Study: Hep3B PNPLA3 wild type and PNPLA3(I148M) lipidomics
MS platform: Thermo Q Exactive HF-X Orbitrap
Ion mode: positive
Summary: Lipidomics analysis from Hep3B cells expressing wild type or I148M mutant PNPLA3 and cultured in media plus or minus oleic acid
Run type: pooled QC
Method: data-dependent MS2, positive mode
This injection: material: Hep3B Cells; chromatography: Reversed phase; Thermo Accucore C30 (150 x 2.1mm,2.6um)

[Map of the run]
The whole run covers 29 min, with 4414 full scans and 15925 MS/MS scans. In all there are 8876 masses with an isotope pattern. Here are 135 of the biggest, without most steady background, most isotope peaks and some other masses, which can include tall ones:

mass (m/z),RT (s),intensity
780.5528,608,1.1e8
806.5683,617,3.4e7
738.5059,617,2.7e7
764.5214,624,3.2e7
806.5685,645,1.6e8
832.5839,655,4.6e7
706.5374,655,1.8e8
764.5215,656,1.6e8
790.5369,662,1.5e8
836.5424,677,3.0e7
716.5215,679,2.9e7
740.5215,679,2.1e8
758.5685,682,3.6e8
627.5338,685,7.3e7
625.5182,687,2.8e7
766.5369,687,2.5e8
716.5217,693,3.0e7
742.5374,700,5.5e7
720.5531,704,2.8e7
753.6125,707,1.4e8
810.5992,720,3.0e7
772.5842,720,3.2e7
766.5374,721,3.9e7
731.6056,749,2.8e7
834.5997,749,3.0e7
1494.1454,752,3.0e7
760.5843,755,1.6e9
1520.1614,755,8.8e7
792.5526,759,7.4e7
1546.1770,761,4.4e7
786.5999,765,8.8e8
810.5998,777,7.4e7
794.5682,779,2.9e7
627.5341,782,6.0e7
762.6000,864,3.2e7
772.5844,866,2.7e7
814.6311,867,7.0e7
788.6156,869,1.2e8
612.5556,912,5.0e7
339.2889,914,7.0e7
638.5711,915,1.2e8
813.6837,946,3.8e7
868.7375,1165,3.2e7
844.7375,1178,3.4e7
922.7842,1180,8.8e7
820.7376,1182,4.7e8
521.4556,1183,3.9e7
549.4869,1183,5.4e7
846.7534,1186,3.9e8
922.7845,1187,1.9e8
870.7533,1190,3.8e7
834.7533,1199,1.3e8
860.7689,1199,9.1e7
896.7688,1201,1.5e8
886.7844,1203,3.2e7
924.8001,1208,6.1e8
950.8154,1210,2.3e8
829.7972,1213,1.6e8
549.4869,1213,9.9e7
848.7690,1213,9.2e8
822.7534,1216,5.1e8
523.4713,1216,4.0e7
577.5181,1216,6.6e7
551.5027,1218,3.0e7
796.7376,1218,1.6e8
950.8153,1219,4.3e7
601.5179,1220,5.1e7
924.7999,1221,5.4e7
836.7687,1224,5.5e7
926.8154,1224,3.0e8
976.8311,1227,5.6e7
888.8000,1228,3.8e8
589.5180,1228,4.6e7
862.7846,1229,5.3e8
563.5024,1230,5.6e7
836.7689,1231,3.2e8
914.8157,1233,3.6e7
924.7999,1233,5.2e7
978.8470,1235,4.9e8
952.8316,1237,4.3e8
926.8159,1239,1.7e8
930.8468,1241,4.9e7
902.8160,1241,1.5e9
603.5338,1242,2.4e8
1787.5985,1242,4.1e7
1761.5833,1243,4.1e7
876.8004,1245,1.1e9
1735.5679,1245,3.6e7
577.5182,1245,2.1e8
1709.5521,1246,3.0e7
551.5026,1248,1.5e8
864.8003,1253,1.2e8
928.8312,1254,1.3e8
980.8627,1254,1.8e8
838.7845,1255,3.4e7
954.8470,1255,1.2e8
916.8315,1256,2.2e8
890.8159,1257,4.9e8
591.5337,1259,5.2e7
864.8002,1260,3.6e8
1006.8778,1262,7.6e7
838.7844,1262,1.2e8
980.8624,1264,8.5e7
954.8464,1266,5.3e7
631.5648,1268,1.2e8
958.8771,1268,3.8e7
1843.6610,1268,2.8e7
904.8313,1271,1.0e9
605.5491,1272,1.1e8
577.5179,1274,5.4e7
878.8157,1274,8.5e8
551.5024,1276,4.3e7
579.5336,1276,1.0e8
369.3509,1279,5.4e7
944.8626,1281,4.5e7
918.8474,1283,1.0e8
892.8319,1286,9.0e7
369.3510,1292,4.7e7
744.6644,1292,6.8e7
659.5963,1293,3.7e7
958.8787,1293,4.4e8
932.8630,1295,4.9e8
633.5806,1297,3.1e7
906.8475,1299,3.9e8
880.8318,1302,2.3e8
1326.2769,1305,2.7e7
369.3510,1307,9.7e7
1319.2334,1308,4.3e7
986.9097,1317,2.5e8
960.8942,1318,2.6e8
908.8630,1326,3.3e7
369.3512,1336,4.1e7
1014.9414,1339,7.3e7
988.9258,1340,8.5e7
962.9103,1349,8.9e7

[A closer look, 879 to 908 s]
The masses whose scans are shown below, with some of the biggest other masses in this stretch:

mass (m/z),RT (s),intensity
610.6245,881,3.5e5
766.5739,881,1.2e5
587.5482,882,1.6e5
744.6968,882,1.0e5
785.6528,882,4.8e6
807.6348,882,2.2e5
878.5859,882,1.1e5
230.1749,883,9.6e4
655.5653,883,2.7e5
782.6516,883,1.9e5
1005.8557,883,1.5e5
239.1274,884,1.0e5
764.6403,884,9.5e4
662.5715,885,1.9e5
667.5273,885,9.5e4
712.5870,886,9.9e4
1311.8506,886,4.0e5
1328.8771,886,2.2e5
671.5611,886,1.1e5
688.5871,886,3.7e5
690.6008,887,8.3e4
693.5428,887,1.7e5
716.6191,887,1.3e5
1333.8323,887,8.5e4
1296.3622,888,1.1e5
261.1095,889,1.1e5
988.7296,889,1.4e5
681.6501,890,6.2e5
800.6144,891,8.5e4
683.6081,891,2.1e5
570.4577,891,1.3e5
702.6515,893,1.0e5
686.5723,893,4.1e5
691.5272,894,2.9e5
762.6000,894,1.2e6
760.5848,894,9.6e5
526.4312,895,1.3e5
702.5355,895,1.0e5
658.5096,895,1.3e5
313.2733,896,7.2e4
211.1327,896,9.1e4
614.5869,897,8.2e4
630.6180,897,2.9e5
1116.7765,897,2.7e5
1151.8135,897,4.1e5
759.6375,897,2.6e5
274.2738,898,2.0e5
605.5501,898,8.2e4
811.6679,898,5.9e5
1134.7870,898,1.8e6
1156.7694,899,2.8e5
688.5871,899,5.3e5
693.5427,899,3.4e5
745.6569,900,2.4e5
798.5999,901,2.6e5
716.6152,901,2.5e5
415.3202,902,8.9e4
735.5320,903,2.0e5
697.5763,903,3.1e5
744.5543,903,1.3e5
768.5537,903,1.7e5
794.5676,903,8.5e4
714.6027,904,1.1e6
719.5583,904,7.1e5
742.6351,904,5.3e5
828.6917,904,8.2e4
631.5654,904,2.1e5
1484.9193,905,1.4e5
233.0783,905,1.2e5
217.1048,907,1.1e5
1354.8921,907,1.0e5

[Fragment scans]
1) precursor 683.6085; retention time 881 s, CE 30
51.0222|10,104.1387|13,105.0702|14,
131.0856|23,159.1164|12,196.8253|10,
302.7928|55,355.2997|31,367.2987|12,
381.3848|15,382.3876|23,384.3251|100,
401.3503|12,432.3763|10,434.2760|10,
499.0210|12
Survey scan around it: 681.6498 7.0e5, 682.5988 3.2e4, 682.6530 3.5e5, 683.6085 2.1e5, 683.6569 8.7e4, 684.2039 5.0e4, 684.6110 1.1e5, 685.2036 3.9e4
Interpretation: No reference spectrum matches. No confident formula.

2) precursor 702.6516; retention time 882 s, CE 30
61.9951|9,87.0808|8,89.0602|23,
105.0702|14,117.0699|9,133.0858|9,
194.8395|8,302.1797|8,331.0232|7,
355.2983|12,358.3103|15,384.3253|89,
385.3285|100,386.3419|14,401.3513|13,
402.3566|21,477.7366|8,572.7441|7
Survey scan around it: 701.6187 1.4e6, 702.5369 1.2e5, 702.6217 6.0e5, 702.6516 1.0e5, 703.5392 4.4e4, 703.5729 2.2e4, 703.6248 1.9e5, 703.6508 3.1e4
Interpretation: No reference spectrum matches. No confident formula. The spectrum may be mixed.

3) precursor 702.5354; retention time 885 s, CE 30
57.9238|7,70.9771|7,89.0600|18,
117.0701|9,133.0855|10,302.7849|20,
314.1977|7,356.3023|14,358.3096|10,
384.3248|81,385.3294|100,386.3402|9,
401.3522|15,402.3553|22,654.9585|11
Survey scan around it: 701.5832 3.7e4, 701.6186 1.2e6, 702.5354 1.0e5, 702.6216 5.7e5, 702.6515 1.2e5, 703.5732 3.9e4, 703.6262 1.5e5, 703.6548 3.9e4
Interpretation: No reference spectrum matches. No confident formula. The spectrum may be mixed.

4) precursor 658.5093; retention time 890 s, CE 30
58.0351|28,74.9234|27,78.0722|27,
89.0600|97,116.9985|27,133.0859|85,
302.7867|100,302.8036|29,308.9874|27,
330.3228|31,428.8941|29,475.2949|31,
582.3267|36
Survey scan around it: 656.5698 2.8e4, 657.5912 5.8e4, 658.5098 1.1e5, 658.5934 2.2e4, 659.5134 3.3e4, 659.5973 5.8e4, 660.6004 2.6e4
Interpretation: Tentative composition C33H72NO11+. Some main peaks are unassigned, so the spectrum may be mixed.

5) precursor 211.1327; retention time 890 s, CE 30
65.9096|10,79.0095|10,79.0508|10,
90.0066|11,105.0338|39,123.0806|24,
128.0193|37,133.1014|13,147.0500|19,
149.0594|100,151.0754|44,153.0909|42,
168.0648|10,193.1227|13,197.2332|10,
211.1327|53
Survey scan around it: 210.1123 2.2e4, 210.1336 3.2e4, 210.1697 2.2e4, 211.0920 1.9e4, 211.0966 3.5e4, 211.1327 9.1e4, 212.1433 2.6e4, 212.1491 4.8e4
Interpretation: Ion C12H19O3+, likely [M+H]+ of C12H18O3; structure open.
Peaks:
- 105.0338 C7H5O+
- 123.0806 C8H11O+ (C4H8O2 lost)
- 133.1014 C10H13+ (C2H6O3 lost)
- 149.0594 C9H9O2+
- 151.0754 C9H11O2+ (C3H8O lost)
- 153.0909 C9H13O2+ (C3H6O lost)
- 193.1227 C12H17O2+ (H2O lost)
- 211.1327 C12H19O3+ (precursor)

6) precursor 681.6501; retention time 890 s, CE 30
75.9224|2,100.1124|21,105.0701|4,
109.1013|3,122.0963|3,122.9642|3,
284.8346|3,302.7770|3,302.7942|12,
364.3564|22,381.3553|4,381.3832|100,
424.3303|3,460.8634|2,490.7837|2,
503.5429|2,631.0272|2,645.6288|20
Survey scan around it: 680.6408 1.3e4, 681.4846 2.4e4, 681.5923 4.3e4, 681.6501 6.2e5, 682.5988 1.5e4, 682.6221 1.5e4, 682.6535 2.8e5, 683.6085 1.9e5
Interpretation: Composition C42H85N2O4+; not identified further.

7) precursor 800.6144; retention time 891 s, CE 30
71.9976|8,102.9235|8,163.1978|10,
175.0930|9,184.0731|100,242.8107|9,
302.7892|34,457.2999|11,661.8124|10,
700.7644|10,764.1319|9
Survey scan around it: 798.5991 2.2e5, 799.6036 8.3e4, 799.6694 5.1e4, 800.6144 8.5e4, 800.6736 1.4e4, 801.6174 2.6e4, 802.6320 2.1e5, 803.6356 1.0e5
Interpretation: Tentative composition C45H87NO8P+. Likely class: Glycerophospholipids.
Peaks:
- 184.0731 C5H15NO4P+

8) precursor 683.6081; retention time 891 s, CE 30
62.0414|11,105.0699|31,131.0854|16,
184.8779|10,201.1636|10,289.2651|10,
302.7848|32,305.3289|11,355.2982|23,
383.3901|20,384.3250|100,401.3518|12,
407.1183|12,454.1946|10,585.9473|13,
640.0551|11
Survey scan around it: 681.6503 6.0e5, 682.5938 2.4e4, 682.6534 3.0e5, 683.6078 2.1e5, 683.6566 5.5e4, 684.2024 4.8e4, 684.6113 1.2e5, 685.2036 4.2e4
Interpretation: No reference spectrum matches. No confident formula.

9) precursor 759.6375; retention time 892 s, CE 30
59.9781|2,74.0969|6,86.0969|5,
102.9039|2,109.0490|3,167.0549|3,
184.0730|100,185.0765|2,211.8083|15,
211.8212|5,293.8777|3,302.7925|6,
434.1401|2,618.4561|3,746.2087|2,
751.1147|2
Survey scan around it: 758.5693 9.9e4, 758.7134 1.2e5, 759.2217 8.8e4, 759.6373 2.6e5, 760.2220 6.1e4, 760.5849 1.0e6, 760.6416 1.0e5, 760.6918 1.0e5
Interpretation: Level 3: SM 38:1;O2 | C43H87N2O6P | [M+H]+.
Peaks:
- 74.0969 C4H12N+
- 86.0969 C5H12N+
- 184.0730 C5H15NO4P+

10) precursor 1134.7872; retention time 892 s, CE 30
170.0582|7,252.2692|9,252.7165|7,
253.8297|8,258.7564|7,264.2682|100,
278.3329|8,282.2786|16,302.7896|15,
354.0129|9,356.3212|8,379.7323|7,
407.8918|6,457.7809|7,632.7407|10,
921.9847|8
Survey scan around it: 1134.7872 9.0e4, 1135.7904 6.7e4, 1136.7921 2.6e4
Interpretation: Composition C60H112NO18+; not identified further. A better scan would help confirm this.

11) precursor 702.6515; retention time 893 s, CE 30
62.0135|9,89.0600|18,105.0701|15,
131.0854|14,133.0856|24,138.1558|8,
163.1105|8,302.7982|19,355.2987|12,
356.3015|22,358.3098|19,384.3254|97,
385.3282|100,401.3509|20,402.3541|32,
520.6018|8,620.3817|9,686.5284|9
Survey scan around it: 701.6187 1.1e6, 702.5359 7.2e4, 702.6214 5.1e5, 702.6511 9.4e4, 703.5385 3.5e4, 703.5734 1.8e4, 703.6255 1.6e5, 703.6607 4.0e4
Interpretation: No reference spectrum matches. No confident formula. The spectrum may be mixed.

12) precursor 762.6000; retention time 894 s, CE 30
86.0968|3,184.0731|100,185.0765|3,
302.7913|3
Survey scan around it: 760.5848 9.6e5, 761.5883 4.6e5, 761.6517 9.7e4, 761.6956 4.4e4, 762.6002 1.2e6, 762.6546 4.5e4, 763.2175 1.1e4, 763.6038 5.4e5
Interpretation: Fragments are those of a phosphatidylcholine. Mass fits PC 34:0, C42H84NO8P, as [M+H]+.
Peaks:
- 184.0731 C5H15NO4P+

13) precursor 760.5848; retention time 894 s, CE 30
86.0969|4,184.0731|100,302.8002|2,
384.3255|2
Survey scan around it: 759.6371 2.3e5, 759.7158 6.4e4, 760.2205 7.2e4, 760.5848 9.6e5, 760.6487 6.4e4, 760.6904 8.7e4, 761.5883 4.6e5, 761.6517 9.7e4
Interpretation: [M+H]+ of PC 34:1, C42H82NO8P (rule-based lipid annotation).
Peaks:
- 86.0969 C5H12N+
- 184.0731 C5H15NO4P+

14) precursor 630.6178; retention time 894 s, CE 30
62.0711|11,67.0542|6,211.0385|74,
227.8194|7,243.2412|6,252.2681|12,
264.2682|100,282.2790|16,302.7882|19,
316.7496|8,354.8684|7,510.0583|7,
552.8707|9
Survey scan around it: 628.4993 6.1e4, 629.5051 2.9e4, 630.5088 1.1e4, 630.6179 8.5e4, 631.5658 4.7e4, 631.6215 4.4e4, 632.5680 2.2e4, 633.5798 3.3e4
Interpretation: Composition C42H80NO2+; not identified further.

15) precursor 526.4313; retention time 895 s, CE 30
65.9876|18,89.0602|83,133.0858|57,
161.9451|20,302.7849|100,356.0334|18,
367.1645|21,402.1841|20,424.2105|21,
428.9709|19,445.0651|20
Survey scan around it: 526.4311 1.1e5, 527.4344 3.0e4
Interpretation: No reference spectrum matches. No confident formula.

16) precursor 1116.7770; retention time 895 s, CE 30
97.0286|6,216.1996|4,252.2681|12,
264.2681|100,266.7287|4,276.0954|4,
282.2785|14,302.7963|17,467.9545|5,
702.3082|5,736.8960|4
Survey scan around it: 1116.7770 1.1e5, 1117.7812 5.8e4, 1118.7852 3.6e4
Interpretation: Tentative composition C60H110NO17+.

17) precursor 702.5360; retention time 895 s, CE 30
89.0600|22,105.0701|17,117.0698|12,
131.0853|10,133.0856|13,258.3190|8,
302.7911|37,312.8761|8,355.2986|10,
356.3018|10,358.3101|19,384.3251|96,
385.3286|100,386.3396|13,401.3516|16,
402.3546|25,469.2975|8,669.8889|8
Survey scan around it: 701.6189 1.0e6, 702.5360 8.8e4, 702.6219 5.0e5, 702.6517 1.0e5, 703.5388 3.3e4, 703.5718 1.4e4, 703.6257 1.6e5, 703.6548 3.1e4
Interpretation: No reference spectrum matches. No confident formula. The spectrum may be mixed.

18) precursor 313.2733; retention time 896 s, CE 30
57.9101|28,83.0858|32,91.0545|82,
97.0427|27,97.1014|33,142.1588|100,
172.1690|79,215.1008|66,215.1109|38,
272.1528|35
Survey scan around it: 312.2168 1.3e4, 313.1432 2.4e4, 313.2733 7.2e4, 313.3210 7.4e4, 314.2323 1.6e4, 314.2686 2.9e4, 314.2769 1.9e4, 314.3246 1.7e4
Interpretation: Composition C19H37O3+; not identified further. A better scan would help confirm this. Some main peaks are unassigned, so the spectrum may be mixed. The spectrum may be mixed.

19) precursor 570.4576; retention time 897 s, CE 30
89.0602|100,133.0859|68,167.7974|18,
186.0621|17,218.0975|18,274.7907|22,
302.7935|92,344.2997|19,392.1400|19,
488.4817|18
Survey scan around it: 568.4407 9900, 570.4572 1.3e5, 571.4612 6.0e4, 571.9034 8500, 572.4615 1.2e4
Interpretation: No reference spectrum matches. No confident formula.

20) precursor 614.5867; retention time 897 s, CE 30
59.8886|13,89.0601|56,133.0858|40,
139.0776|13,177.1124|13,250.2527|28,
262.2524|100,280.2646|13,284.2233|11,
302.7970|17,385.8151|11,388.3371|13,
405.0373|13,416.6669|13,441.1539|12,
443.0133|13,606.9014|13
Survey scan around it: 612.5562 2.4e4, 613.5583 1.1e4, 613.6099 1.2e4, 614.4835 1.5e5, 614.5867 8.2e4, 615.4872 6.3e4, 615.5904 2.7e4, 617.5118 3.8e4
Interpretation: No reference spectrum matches. No confident formula. The spectrum may be mixed.

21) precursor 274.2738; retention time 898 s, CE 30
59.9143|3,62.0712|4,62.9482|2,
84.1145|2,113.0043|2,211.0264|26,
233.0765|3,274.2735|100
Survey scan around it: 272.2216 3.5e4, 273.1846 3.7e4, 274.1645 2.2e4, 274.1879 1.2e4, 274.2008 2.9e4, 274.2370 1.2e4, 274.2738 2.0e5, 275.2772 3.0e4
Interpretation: Tentative composition C16H36NO2+.

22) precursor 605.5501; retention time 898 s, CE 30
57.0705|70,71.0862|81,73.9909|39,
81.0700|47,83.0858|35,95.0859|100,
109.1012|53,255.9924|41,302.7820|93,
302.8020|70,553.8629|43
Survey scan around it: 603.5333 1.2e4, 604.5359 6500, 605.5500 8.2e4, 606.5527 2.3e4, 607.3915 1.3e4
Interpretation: Tentative composition C39H73O4+.
Peaks:
- 57.0705 C4H9+
- 71.0862 C5H11+
- 81.0700 C6H9+
- 83.0858 C6H11+
- 95.0859 C7H11+
- 109.1012 C8H13+

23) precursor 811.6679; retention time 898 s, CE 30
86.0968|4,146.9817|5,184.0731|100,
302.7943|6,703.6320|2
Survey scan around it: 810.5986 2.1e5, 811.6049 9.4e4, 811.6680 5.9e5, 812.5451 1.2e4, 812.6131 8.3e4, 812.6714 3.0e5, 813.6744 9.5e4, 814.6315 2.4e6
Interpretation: Lipid SM 42:3;O2 (C47H91N2O6P, [M+H]+); chains and positions are not fixed.
Peaks:
- 86.0968 C5H12N+
- 184.0731 C5H15NO4P+

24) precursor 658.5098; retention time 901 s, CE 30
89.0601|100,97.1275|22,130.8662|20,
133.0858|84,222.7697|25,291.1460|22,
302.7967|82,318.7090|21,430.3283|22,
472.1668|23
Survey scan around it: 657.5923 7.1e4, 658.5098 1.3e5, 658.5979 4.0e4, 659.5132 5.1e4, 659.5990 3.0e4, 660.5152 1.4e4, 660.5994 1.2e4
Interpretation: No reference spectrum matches. No confident formula.

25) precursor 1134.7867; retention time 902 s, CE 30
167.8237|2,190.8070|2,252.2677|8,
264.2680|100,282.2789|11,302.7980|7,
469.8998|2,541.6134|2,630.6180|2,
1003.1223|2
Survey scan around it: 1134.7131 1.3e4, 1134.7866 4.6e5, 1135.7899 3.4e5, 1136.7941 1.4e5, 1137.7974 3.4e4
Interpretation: Composition C60H112NO18+; not identified further.

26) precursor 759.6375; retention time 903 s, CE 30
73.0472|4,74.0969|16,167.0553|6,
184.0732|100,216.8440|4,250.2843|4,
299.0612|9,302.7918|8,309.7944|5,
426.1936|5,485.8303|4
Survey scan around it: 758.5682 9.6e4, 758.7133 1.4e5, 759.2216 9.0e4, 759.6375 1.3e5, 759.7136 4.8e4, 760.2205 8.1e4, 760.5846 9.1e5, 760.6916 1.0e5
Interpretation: Lipid SM 38:1;O2 (C43H87N2O6P, [M+H]+); chains and positions are not fixed.
Peaks:
- 74.0969 C4H12N+
- 184.0732 C5H15NO4P+

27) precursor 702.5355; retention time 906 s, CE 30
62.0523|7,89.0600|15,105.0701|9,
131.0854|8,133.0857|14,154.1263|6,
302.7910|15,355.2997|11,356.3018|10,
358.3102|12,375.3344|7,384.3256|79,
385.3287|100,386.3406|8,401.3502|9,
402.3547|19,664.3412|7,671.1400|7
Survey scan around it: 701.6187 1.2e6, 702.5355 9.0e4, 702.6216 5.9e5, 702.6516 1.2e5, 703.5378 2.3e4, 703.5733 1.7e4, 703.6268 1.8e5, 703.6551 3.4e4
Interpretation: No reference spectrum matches. No confident formula. The spectrum may be mixed.

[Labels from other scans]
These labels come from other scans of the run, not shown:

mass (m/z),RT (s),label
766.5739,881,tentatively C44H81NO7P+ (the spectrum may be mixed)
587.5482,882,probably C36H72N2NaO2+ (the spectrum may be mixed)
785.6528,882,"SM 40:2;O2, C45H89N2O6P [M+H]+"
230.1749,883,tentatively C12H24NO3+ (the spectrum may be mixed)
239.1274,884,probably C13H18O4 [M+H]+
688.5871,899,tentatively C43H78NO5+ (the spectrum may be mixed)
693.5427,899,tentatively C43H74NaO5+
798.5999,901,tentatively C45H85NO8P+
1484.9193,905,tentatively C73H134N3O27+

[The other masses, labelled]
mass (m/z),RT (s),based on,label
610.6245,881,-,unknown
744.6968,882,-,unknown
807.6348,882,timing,probably [M+Na]+ of the molecule that gives 785.6528 (SM 40:2;O2)
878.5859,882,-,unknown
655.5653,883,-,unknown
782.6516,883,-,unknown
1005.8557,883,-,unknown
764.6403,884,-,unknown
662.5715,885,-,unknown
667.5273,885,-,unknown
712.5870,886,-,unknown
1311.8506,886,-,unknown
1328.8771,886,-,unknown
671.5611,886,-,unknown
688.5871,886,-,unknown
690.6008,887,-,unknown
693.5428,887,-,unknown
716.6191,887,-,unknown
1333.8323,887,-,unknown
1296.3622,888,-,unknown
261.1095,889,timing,probably [M+Na]+ of the molecule that gives 239.1274 (C13H18O4)
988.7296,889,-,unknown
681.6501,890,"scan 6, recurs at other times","probably C42H85N2O4+ (perhaps background, or a peak's tail)"
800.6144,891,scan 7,tentatively C45H87NO8P+
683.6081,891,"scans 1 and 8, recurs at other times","unknown (perhaps background, or a peak's tail)"
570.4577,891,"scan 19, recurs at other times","unknown (perhaps background, or a peak's tail)"
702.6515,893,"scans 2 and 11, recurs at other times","unknown (perhaps background, or a peak's tail)"
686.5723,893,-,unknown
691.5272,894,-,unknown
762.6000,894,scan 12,"PC 34:0, C42H84NO8P [M+H]+"
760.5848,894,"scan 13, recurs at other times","PC 34:1, C42H82NO8P [M+H]+ (perhaps background, or a peak's tail)"
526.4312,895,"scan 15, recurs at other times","unknown (perhaps background, or a peak's tail)"
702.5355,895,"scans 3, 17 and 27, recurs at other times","unknown (perhaps background, or a peak's tail)"
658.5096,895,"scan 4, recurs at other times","tentatively C33H72NO11+ (the spectrum may be mixed) (perhaps background, or a peak's tail)"
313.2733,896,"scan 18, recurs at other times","probably C19H37O3+ (the spectrum may be mixed) (perhaps background, or a peak's tail)"
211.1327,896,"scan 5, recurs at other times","probably C12H18O3 [M+H]+ (perhaps background, or a peak's tail)"
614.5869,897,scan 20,unknown
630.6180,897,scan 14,probably C42H80NO2+
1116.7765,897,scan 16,tentatively C60H110NO17+
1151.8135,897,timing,probably [M+NH4]+ of the molecule that gives 1134.7870 (C60H111NO18)
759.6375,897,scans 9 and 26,"SM 38:1;O2, C43H87N2O6P [M+H]+"
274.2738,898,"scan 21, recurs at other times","tentatively C16H36NO2+ (perhaps background, or a peak's tail)"
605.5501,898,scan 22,tentatively C39H73O4+
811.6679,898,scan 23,"SM 42:3;O2, C47H91N2O6P [M+H]+"
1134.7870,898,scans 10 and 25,"probably C60H112NO18+, which with 1156.7694 and 1151.8135 fits [M+H]+ of C60H111NO18"
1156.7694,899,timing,probably [M+Na]+ of the molecule that gives 1134.7870 (C60H111NO18)
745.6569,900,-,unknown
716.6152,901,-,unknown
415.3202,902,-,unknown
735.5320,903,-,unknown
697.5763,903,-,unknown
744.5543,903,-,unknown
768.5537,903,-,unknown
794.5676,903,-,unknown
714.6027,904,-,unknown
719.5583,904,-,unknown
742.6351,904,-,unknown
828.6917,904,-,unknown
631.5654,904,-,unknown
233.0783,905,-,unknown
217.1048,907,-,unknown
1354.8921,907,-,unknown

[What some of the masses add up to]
- At 882 s, 2 masses probably come from one molecule, SM 40:2;O2 (C45H89N2O6P): 785.6528 [M+H]+ and 807.6348 [M+Na]+.
- At 884 s, 2 masses probably come from one molecule, C13H18O4: 239.1274 [M+H]+ and 261.1095 [M+Na]+.
- At 898 s, 3 masses probably come from one molecule, C60H111NO18: 1134.7870 [M+H]+, 1156.7694 [M+Na]+ and 1151.8135 [M+NH4]+.